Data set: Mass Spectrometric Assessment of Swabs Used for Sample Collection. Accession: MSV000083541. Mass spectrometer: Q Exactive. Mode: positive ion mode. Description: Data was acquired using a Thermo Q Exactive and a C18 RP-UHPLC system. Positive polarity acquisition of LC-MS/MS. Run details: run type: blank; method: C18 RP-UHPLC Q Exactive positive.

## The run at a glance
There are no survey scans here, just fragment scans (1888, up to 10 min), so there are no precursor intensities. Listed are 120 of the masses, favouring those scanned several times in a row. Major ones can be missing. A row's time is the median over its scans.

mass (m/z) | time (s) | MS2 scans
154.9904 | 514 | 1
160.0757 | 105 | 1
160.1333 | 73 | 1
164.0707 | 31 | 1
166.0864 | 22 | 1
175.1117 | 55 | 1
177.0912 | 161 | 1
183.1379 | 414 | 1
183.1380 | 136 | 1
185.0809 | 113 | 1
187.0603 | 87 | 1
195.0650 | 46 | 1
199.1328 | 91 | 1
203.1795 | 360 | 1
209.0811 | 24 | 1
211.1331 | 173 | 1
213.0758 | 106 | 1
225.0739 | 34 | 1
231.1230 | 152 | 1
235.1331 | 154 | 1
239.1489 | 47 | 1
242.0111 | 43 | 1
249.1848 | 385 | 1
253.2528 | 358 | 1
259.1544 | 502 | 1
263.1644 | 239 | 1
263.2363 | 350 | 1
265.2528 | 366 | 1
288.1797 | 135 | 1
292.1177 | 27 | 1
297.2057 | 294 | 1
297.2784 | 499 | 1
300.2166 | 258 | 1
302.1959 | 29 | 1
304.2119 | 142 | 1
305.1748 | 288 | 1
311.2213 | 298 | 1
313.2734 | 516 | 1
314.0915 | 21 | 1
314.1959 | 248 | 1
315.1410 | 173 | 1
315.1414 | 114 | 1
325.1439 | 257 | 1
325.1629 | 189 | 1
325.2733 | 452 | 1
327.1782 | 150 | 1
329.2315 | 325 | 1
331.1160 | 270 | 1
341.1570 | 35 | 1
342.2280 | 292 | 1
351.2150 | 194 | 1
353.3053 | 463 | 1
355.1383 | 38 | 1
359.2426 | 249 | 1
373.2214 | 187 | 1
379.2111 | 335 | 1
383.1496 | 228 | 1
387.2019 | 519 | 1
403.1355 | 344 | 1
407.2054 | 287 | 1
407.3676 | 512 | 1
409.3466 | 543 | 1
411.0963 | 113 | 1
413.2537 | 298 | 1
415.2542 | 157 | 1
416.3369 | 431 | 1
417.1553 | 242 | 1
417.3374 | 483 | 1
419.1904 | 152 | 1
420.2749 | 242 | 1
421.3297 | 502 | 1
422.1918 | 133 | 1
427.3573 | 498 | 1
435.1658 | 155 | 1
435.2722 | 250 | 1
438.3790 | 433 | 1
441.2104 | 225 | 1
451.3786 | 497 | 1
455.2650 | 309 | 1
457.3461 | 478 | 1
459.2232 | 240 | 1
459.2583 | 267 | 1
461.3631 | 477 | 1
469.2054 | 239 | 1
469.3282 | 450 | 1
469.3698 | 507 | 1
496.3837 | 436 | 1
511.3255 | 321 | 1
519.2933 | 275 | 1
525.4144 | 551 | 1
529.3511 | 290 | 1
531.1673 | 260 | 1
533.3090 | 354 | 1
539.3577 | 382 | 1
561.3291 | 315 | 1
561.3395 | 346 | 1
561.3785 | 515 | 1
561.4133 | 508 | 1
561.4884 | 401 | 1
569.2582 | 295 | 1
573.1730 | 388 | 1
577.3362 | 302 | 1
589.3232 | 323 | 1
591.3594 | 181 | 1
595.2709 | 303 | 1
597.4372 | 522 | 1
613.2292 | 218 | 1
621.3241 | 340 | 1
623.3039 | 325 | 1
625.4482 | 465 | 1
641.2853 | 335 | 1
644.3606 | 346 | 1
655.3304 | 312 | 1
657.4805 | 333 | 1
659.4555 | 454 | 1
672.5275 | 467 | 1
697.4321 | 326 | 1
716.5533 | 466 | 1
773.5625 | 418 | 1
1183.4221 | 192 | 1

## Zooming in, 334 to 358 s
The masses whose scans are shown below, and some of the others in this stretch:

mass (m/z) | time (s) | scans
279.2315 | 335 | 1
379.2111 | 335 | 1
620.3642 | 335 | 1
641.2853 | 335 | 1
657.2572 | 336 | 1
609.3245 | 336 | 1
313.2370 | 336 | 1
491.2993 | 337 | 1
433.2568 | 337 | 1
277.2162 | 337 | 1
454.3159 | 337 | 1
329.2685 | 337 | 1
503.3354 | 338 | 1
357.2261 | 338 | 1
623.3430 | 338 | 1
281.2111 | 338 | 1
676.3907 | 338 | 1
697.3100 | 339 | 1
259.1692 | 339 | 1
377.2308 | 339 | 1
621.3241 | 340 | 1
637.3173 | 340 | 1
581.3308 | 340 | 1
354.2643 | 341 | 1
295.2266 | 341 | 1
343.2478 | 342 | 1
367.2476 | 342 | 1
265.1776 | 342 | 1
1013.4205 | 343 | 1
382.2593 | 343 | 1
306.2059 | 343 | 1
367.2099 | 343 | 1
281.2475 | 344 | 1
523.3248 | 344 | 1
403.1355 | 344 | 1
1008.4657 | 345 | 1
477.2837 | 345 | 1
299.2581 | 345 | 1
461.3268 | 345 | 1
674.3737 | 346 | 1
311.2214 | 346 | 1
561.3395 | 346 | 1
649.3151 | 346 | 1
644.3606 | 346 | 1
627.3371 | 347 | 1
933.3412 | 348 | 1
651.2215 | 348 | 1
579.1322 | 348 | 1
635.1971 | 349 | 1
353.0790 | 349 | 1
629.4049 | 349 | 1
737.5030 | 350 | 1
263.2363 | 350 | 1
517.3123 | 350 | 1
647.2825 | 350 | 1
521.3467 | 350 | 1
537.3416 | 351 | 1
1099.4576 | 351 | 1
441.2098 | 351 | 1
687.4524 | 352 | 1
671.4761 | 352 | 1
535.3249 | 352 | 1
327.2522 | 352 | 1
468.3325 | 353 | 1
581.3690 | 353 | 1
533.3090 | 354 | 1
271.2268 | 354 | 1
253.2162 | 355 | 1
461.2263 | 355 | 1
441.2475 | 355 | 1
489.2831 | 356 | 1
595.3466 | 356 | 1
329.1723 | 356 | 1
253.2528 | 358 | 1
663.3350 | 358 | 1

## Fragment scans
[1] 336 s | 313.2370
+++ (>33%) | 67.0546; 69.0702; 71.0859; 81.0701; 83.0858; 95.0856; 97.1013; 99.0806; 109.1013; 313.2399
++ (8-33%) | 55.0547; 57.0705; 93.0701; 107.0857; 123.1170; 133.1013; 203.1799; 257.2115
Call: Composition C18H33O4+; not identified further. (p = 1.00).
Peaks:
  55.0547: C4H7+
  57.0705: C4H9+
  67.0546: C5H7+
  69.0702: C5H9+
  71.0859: C5H11+
  81.0701: C6H9+
  83.0858: C6H11+
  93.0701: C7H9+
  95.0856: C7H11+
  97.1013: C7H13+
  99.0806: C6H11O+
  107.0857: C8H11+
  109.1013: C8H13+
  123.1170: C9H15+
  203.1799: C15H23+
  257.2115: C15H29O3+
  313.2399: precursor

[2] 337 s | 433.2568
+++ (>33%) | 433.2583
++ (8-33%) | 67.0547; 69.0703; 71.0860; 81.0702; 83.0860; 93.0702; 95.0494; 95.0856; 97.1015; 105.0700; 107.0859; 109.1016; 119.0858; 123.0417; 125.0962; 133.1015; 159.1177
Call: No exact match. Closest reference: a known compound, CC(=O)OC1C(O)C(C)(O)C(C=CC(=O)O)C2(C)CCCC(C)(C)C12 ([M+Na]+ 377.1935), shifted by +56.0626 (+C4H8). Ion C23H38NaO6+, neutral C23H38O6. The formula is firmer than the structure.
Peaks:
  67.0547: C5H7+
  69.0703: C5H9+
  81.0702: C6H9+
  83.0860: C6H11+
  93.0702: C7H9+
  95.0494: C6H7O+
  95.0856: C7H11+
  97.1015: C7H13+
  105.0700: C8H9+
  107.0859: C8H11+
  109.1016: C8H13+
  119.0858: C9H11+
  159.1177: C12H15+
  433.2583: precursor

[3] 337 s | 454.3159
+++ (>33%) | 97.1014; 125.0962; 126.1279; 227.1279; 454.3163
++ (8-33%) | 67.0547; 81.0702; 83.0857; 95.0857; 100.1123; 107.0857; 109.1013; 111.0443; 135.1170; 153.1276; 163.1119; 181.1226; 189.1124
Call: Best ion formula, uncertain: C25H44NO6+. (p = 0.77).
Peaks:
  67.0547: C5H7+
  81.0702: C6H9+
  83.0857: C6H11+
  95.0857: C7H11+
  97.1014: C7H13+
  100.1123: C6H14N+
  107.0857: C8H11+
  109.1013: C8H13+
  111.0443: C6H7O2+
  126.1279: C8H16N+
  135.1170: C10H15+
  153.1276: C10H17O+
  163.1119: C11H15O+
  181.1226: C11H17O2+
  189.1124: C9H17O4+
  227.1279: C12H19O4+
  454.3163: precursor

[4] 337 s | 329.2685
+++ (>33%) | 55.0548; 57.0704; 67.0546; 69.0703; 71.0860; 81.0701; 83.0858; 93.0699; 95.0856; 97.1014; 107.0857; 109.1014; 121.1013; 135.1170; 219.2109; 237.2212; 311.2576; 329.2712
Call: [M+H]+ of MG 16:1, C19H36O4. (p = 0.98).
Peaks:
  55.0548: C4H7+
  57.0704: C4H9+
  67.0546: C5H7+
  69.0703: C5H9+
  71.0860: C5H11+
  81.0701: C6H9+
  83.0858: C6H11+
  93.0699: C7H9+
  95.0856: C7H11+
  97.1014: C7H13+
  107.0857: C8H11+
  109.1014: C8H13+
  135.1170: C10H15+
  219.2109: C16H27+
  237.2212: C16H29O+
  311.2576: C19H35O3+
  329.2712: precursor

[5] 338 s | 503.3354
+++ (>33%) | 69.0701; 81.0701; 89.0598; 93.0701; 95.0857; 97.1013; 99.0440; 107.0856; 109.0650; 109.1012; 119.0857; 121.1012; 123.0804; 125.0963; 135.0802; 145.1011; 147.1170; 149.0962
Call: Composition C30H47O6+; not identified further. (p = 1.00).
Peaks:
  69.0701: C5H9+
  81.0701: C6H9+
  93.0701: C7H9+
  95.0857: C7H11+
  97.1013: C7H13+
  99.0440: C5H7O2+
  107.0856: C8H11+
  109.0650: C7H9O+
  109.1012: C8H13+
  119.0857: C9H11+
  145.1011: C11H13+
  147.1170: C11H15+
  149.0962: C10H13O+

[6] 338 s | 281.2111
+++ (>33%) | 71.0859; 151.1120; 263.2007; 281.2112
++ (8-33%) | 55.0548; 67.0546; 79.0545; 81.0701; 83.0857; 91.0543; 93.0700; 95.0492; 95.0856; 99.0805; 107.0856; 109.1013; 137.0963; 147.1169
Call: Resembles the [M+H]+ spectrum of FA 18:2;O (m/z 297.2424); the precursor differs by -CH4. Likely C17H28O3, observed as [M+H]+. The scaffold is a hypothesis.
Peaks:
  55.0548: C4H7+
  67.0546: C5H7+
  71.0859: C5H11+
  79.0545: C6H7+
  81.0701: C6H9+
  83.0857: C6H11+
  91.0543: C7H7+
  93.0700: C7H9+
  95.0492: C6H7O+
  95.0856: C7H11+
  99.0805: C6H11O+
  107.0856: C8H11+
  109.1013: C8H13+
  137.0963: C9H13O+
  147.1169: C11H15+
  151.1120: C10H15O+
  263.2007: C17H27O2+
  281.2112: precursor

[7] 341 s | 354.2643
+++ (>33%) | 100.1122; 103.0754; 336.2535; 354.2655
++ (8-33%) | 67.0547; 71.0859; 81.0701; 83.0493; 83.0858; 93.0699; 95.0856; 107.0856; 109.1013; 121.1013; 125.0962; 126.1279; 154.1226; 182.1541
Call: Composition C20H36NO4+; not identified further. (p = 0.99).
Peaks:
  67.0547: C5H7+
  71.0859: C5H11+
  81.0701: C6H9+
  83.0493: C5H7O+
  83.0858: C6H11+
  93.0699: C7H9+
  95.0856: C7H11+
  100.1122: C6H14N+
  103.0754: C5H11O2+
  107.0856: C8H11+
  109.1013: C8H13+
  126.1279: C8H16N+
  154.1226: C9H16NO+
  182.1541: C11H20NO+
  336.2535: C20H34NO3+
  354.2655: precursor

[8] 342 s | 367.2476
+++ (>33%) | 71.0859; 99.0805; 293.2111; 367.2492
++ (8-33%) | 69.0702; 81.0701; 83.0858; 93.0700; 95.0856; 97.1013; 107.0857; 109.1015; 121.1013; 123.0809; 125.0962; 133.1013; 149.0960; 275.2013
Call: Composition C21H35O5+; not identified further. (p = 0.96).
Peaks:
  69.0702: C5H9+
  71.0859: C5H11+
  81.0701: C6H9+
  83.0858: C6H11+
  93.0700: C7H9+
  95.0856: C7H11+
  97.1013: C7H13+
  99.0805: C6H11O+
  107.0857: C8H11+
  109.1015: C8H13+
  149.0960: C10H13O+
  275.2013: C18H27O2+
  293.2111: C18H29O3+
  367.2492: precursor

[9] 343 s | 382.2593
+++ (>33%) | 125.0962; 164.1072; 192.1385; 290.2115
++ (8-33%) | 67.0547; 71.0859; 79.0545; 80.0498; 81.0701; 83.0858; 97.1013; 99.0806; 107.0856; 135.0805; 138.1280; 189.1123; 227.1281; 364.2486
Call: C21H36NO5+; most likely C21H35NO5 as [M+H]+. No structure assigned. (p = 0.96).
Peaks:
  67.0547: C5H7+
  71.0859: C5H11+
  79.0545: C6H7+
  80.0498: C5H6N+
  81.0701: C6H9+
  83.0858: C6H11+
  97.1013: C7H13+
  99.0806: C6H11O+
  107.0856: C8H11+
  138.1280: C9H16N+
  164.1072: C10H14NO+
  189.1123: C9H17O4+
  192.1385: C12H18NO+
  227.1281: C12H19O4+
  290.2115: C18H28NO2+
  364.2486: C21H34NO4+

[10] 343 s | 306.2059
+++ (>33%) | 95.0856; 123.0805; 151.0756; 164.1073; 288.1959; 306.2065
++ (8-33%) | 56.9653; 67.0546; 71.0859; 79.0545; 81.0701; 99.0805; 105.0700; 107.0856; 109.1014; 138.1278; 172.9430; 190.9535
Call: Composition C18H28NO3+; not identified further. (p = 0.99).
Peaks:
  67.0546: C5H7+
  71.0859: C5H11+
  79.0545: C6H7+
  81.0701: C6H9+
  95.0856: C7H11+
  99.0805: C6H11O+
  105.0700: C8H9+
  107.0856: C8H11+
  109.1014: C8H13+
  138.1278: C9H16N+
  151.0756: C9H11O2+
  164.1073: C10H14NO+
  288.1959: C18H26NO2+
  306.2065: precursor

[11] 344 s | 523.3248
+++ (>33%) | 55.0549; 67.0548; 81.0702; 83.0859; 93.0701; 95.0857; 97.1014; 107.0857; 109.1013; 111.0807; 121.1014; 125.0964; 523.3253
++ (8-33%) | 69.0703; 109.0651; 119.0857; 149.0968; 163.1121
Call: Ion C29H47O8+; neutral C29H46O8, RDBE 7; structure open.
Peaks:
  55.0549: C4H7+
  67.0548: C5H7+
  69.0703: C5H9+
  81.0702: C6H9+
  83.0859: C6H11+
  93.0701: C7H9+
  95.0857: C7H11+
  97.1014: C7H13+
  107.0857: C8H11+
  109.0651: C7H9O+
  109.1013: C8H13+
  111.0807: C7H11O+
  119.0857: C9H11+
  149.0968: C10H13O+
  163.1121: C11H15O+
  523.3253: precursor

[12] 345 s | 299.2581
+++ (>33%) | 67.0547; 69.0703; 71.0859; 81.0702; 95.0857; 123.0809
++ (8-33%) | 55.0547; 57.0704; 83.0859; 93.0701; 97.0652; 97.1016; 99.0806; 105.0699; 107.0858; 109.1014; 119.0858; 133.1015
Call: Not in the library, but it fragments like FA 18:2 offset by +18.0106 = +H2O. That gives C18H35O3+. Suggests water added: a hydrated form, or a less dehydrated ion of the same compound. Treat the relationship as a lead only.
Peaks:
  55.0547: C4H7+
  57.0704: C4H9+
  67.0547: C5H7+
  69.0703: C5H9+
  71.0859: C5H11+
  81.0702: C6H9+
  83.0859: C6H11+
  93.0701: C7H9+
  95.0857: C7H11+
  97.0652: C6H9O+
  97.1016: C7H13+
  99.0806: C6H11O+
  105.0699: C8H9+
  107.0858: C8H11+
  109.1014: C8H13+
  119.0858: C9H11+

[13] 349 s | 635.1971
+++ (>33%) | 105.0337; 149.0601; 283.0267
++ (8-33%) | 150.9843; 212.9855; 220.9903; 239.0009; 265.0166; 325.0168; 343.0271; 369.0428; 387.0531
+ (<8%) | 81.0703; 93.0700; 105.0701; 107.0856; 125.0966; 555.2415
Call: By mass alone: 107.0856 C8H11+, 105.0701 C8H9+, 93.0700 C7H9+, 81.0703 C6H9+. No formula scored well. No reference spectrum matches.

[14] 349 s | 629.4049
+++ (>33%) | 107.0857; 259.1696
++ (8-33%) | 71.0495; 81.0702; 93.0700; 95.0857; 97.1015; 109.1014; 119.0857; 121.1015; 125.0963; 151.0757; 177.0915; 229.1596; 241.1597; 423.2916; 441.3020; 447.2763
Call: Candidate ion formulas, none certain: C37H57O8+, score 0.70. If right, neutral C37H56O8, [M+H]+. Under C37H57O8+: fragment formulas: 447.2763 C26H39O6+, 441.3020 C28H41O4+, 423.2916 C28H39O3+, 259.1696 C17H23O2+, 241.1597 C17H21O+, 229.1596 C16H21O+, 177.0915 C11H13O2+, 151.0757 C9H11O2+, 119.0857 C9H11+, 109.1014 C8H13+, 107.0857 C8H11+, 97.1015 C7H13+, 95.0857 C7H11+, 93.0700 C7H9+, 81.0702 C6H9+, 71.0495 C4H7O+. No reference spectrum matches.

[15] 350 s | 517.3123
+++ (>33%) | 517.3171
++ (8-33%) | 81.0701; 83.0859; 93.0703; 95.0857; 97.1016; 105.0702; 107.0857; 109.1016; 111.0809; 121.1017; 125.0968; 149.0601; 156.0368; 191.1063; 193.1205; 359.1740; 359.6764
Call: By mass alone: 111.0809 C7H11O+, 109.1016 C8H13+, 107.0857 C8H11+, 105.0702 C8H9+, 97.1016 C7H13+, 95.0857 C7H11+, 93.0703 C7H9+, 83.0859 C6H11+, 81.0701 C6H9+. No formula scored well. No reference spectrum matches.

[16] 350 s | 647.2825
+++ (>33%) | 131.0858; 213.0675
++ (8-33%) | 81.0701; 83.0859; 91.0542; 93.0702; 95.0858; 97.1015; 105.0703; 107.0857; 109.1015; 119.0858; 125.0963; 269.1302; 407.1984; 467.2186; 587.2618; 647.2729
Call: Neutral losses: C2H4O2 to 587.2618, C6H12O6 to 467.2186. Candidate ion formulas, none certain: C30H48O13P+, score 0.68; C35H44NaO10+, score 0.12. If right, neutral C30H47O13P, [M+H]+. Under C30H48O13P+: assigned product ions: 587.2618 C28H44O11P+, 467.2186 C24H36O7P+, 407.1984 C22H32O5P+, 269.1302 C14H22O3P+, 213.0675 C10H14O3P+, 131.0858 C10H11+, 119.0858 C9H11+, 109.1015 C8H13+, 107.0857 C8H11+, 105.0703 C8H9+, 97.1015 C7H13+, 95.0858 C7H11+, 93.0702 C7H9+, 91.0542 C7H7+, 83.0859 C6H11+, 81.0701 C6H9+. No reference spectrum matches.

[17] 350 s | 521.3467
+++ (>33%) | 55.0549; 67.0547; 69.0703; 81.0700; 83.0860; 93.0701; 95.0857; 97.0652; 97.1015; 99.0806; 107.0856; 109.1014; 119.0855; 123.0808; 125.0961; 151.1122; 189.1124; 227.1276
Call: Candidate ion formulas, none certain: C30H49O7+, score 0.84. If right, neutral C30H48O7, [M+H]+. Under C30H49O7+: fragments: 227.1276 C12H19O4+, 189.1124 C9H17O4+, 151.1122 C10H15O+, 119.0855 C9H11+, 109.1014 C8H13+, 107.0856 C8H11+, 99.0806 C6H11O+, 97.1015 C7H13+, 97.0652 C6H9O+, 95.0857 C7H11+, 93.0701 C7H9+, 83.0860 C6H11+, 81.0700 C6H9+, 69.0703 C5H9+, 67.0547 C5H7+, 55.0549 C4H7+. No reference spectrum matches.

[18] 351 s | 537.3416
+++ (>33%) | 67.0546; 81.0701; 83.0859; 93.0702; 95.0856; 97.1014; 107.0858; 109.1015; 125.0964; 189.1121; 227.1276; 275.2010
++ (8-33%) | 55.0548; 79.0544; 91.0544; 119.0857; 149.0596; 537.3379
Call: Candidate ion formulas, none certain: C30H49O8+, score 0.82. Under C30H49O8+: peaks explained: 275.2010 C18H27O2+, 227.1276 C12H19O4+, 189.1121 C9H17O4+, 149.0596 C9H9O2+, 119.0857 C9H11+, 109.1015 C8H13+, 107.0858 C8H11+, 97.1014 C7H13+, 95.0856 C7H11+, 93.0702 C7H9+, 91.0544 C7H7+, 83.0859 C6H11+, 81.0701 C6H9+, 79.0544 C6H7+, 67.0546 C5H7+, 55.0548 C4H7+. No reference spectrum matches.

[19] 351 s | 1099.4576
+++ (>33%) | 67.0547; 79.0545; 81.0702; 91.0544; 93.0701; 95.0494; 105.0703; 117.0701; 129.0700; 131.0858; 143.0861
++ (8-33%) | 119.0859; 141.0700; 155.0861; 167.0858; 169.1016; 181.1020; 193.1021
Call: By mass alone: 169.1016 C13H13+, 155.0861 C12H11+, 143.0861 C11H11+, 141.0700 C11H9+, 131.0858 C10H11+, 129.0700 C10H9+, 119.0859 C9H11+, 117.0701 C9H9+, 105.0703 C8H9+, 95.0494 C6H7O+, 93.0701 C7H9+, 91.0544 C7H7+, 81.0702 C6H9+, 79.0545 C6H7+, 67.0547 C5H7+. No formula scored well. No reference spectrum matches.

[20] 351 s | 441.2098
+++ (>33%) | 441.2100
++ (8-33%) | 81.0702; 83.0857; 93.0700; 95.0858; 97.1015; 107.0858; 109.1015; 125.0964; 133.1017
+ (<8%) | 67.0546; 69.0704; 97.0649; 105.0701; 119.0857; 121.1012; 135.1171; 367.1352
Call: By mass alone: 135.1171 C10H15+, 119.0857 C9H11+, 109.1015 C8H13+, 107.0858 C8H11+, 105.0701 C8H9+, 97.1015 C7H13+, 97.0649 C6H9O+, 95.0858 C7H11+, 93.0700 C7H9+, 83.0857 C6H11+, 81.0702 C6H9+, 69.0704 C5H9+, 67.0546 C5H7+. Candidate ion formulas, none certain: C26H33O4S+, score 0.46; C20H34NaO9+, score 0.24; C22H33O9+, score 0.11. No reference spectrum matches.

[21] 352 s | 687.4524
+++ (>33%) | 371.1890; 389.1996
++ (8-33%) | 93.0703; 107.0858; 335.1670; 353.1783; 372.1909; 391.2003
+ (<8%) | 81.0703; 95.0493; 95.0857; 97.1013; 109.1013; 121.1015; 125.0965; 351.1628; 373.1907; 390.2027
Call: Best ion formula, uncertain: C33H67O14+. Another ion of the same compound would help confirm this.

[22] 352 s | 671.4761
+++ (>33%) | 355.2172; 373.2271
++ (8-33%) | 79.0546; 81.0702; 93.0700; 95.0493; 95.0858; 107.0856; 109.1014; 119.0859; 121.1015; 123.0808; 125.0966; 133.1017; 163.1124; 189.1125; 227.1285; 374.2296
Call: By mass alone: 163.1124 C11H15O+, 119.0859 C9H11+, 109.1014 C8H13+, 107.0856 C8H11+, 95.0858 C7H11+, 95.0493 C6H7O+, 93.0700 C7H9+, 81.0702 C6H9+, 79.0546 C6H7+. Candidate ion formulas, none certain: C36H68N2O7P+, score 0.15. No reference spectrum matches.

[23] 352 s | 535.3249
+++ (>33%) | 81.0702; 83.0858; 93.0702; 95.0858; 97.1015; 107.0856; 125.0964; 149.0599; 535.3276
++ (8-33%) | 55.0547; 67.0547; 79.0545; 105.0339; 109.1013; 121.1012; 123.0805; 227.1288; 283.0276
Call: By mass alone: 109.1013 C8H13+, 107.0856 C8H11+, 97.1015 C7H13+, 95.0858 C7H11+, 93.0702 C7H9+, 83.0858 C6H11+, 81.0702 C6H9+, 79.0545 C6H7+, 67.0547 C5H7+, 55.0547 C4H7+. No formula scored well. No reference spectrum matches. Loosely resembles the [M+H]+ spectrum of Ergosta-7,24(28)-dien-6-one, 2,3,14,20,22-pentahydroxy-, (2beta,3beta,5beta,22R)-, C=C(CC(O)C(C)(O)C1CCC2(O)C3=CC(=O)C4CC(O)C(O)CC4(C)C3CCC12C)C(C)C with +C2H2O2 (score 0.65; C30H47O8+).

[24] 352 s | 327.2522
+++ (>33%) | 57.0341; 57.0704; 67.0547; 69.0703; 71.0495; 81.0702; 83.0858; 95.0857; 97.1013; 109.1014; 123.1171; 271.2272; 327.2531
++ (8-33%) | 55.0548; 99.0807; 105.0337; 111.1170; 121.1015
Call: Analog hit: MG 16:1 | [M+H-H2O]+ | delta +15.9949 | +O. Ion formula C19H35O4+. Most simply an extra oxygen (hydroxylated or oxidized form), position undetermined. Treat the relationship as a lead only.
Peaks:
  55.0548: C4H7+
  57.0341: C3H5O+
  57.0704: C4H9+
  67.0547: C5H7+
  69.0703: C5H9+
  71.0495: C4H7O+
  81.0702: C6H9+
  83.0858: C6H11+
  95.0857: C7H11+
  97.1013: C7H13+
  99.0807: C6H11O+
  109.1014: C8H13+
  111.1170: C8H15+
  123.1171: C9H15+
  327.2531: precursor

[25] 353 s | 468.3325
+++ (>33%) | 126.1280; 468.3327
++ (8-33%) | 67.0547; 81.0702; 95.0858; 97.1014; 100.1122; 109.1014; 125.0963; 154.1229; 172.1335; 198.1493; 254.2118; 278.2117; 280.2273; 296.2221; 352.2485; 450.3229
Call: Best ion formula, uncertain: C26H46NO6+. (p = 0.81).
Peaks:
  67.0547: C5H7+
  81.0702: C6H9+
  95.0858: C7H11+
  97.1014: C7H13+
  100.1122: C6H14N+
  109.1014: C8H13+
  126.1280: C8H16N+
  154.1229: C9H16NO+
  172.1335: C9H18NO2+
  198.1493: C11H20NO2+
  254.2118: C15H28NO2+
  278.2117: C17H28NO2+
  280.2273: C17H30NO2+
  296.2221: C17H30NO3+
  352.2485: C20H34NO4+
  450.3229: C26H44NO5+
  468.3327: precursor

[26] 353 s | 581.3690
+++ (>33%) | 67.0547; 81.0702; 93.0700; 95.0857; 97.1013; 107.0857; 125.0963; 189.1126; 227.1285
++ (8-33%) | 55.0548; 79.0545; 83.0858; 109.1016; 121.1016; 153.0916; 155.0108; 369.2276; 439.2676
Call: Composition C32H53O9+; not identified further. (p = 0.99).
Peaks:
  55.0548: C4H7+
  67.0547: C5H7+
  79.0545: C6H7+
  81.0702: C6H9+
  83.0858: C6H11+
  93.0700: C7H9+
  95.0857: C7H11+
  97.1013: C7H13+
  107.0857: C8H11+
  109.1016: C8H13+
  153.0916: C9H13O2+
  189.1126: C9H17O4+
  227.1285: C12H19O4+
  369.2276: C20H33O6+
  439.2676: C24H39O7+

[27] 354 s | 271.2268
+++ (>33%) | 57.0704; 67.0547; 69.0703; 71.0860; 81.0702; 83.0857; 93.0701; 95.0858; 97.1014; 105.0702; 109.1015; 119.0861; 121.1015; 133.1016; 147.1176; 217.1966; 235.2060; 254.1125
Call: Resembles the [M+H]+ spectrum of Nephrosteranic acid (CCCCCCCCCCCC1OC(=O)C(C)C1C(=O)O, m/z 299.2217); the precursor differs by -CO. So [M+H]+ of C16H30O3. Treat the relationship as a lead only.
Peaks:
  57.0704: C4H9+
  67.0547: C5H7+
  69.0703: C5H9+
  71.0860: C5H11+
  81.0702: C6H9+
  83.0857: C6H11+
  93.0701: C7H9+
  95.0858: C7H11+
  97.1014: C7H13+
  105.0702: C8H9+
  109.1015: C8H13+
  119.0861: C9H11+
  147.1176: C11H15+
  235.2060: C16H27O+

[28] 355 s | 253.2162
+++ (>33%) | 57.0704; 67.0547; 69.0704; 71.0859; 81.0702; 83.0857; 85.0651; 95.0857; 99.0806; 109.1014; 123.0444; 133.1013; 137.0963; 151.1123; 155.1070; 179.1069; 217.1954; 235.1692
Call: Composition C16H29O2+; not identified further. (p = 1.00).
Peaks:
  57.0704: C4H9+
  67.0547: C5H7+
  69.0704: C5H9+
  71.0859: C5H11+
  81.0702: C6H9+
  83.0857: C6H11+
  85.0651: C5H9O+
  95.0857: C7H11+
  99.0806: C6H11O+
  109.1014: C8H13+
  137.0963: C9H13O+
  151.1123: C10H15O+
  155.1070: C9H15O2+
  217.1954: C16H25+

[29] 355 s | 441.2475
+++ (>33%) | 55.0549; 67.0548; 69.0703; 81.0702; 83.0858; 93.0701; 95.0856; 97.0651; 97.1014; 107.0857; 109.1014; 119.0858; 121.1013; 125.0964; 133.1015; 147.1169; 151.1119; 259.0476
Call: Candidate ion formulas, none certain: C23H37O8+, score 0.74. Under C23H37O8+: assigned product ions: 151.1119 C10H15O+, 147.1169 C11H15+, 119.0858 C9H11+, 109.1014 C8H13+, 107.0857 C8H11+, 97.1014 C7H13+, 97.0651 C6H9O+, 95.0856 C7H11+, 93.0701 C7H9+, 83.0858 C6H11+, 81.0702 C6H9+, 69.0703 C5H9+, 67.0548 C5H7+, 55.0549 C4H7+. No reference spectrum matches.

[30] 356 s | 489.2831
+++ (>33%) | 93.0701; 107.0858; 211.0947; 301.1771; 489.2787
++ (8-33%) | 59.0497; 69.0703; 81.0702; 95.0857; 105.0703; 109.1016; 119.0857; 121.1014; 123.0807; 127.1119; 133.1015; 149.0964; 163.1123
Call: By mass alone: 163.1123 C11H15O+, 149.0964 C10H13O+, 127.1119 C8H15O+, 119.0857 C9H11+, 109.1016 C8H13+, 107.0858 C8H11+, 105.0703 C8H9+, 95.0857 C7H11+, 93.0701 C7H9+, 81.0702 C6H9+, 69.0703 C5H9+, 59.0497 C3H7O+. Candidate ion formulas, none certain: C26H42NaO7+, score 0.16. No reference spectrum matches.

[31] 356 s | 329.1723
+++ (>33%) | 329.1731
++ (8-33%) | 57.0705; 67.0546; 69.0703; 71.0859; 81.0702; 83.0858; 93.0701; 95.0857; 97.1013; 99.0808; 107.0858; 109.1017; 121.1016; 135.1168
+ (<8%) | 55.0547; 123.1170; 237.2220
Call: Composition C18H26NaO4+; not identified further. Another ion of the same compound would help confirm this. (p = 0.97).
Peaks:
  55.0547: C4H7+
  57.0705: C4H9+
  67.0546: C5H7+
  69.0703: C5H9+
  71.0859: C5H11+
  81.0702: C6H9+
  83.0858: C6H11+
  93.0701: C7H9+
  95.0857: C7H11+
  97.1013: C7H13+
  99.0808: C6H11O+
  107.0858: C8H11+
  109.1017: C8H13+
  123.1170: C9H15+
  135.1168: C10H15+
  329.1731: precursor

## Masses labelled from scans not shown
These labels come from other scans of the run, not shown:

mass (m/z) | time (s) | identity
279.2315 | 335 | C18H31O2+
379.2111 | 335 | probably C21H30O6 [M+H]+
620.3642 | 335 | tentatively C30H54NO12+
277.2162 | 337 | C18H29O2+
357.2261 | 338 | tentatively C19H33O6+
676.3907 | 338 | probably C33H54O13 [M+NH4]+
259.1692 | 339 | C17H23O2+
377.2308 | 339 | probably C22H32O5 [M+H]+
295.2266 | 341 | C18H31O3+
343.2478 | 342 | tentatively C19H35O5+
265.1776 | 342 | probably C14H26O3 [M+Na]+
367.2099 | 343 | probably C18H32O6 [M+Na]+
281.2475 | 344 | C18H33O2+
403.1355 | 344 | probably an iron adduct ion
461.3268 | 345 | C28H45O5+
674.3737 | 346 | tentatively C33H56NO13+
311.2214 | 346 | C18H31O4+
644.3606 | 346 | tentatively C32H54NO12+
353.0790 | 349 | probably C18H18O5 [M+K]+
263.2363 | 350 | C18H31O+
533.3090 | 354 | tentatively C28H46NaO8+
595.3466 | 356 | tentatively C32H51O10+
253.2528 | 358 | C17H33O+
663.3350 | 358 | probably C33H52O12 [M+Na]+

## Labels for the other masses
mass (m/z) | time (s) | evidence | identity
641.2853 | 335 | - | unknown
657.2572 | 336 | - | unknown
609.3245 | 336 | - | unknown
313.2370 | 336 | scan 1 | C18H33O4+
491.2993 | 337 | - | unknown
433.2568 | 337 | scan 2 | probably C23H38O6 [M+Na]+
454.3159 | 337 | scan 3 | tentatively C25H44NO6+
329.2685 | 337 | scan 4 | MG 16:1, C19H36O4 [M+H]+
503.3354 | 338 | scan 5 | C30H47O6+
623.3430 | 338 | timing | probably [M+H-2H2O]+ of the molecule that gives 676.3907 (C33H54O13)
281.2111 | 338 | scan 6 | probably C17H28O3 [M+H]+
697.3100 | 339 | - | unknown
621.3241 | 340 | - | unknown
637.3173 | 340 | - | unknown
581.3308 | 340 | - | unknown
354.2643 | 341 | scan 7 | C20H36NO4+
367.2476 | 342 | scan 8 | C21H35O5+
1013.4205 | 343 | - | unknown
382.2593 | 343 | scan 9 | probably C21H35NO5 [M+H]+
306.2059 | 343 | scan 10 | C18H28NO3+
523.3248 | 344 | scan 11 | C29H47O8+
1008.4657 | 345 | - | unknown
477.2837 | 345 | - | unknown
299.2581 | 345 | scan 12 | C18H35O3+
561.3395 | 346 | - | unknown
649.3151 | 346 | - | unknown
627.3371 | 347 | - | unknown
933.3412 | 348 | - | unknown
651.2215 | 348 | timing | probably [2M+Na]+ of the molecule that gives 353.0790 (C18H18O5)
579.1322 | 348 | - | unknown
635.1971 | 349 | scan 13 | unknown
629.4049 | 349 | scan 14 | unknown
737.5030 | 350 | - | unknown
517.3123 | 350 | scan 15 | unknown
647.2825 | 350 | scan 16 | unknown
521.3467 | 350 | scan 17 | unknown
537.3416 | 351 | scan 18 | unknown
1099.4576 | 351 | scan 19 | unknown
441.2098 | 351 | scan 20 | unknown
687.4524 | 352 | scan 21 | tentatively C33H67O14+
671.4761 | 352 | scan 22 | unknown
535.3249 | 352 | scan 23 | unknown
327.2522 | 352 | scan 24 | C19H35O4+
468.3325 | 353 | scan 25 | tentatively C26H46NO6+
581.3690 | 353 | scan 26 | C32H53O9+
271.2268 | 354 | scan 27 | probably C16H30O3 [M+H]+
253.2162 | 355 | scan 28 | C16H29O2+
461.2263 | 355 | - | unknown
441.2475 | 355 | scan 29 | unknown
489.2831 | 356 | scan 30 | unknown
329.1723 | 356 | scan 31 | probably C18H26NaO4+

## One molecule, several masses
- At 338 s, 2 masses probably come from one molecule, C33H54O13: 676.3907 [M+NH4]+ and 623.3430 [M+H-2H2O]+.
- At 349 s, 2 masses probably come from one molecule, C18H18O5: 353.0790 [M+K]+ and 651.2215 [2M+Na]+.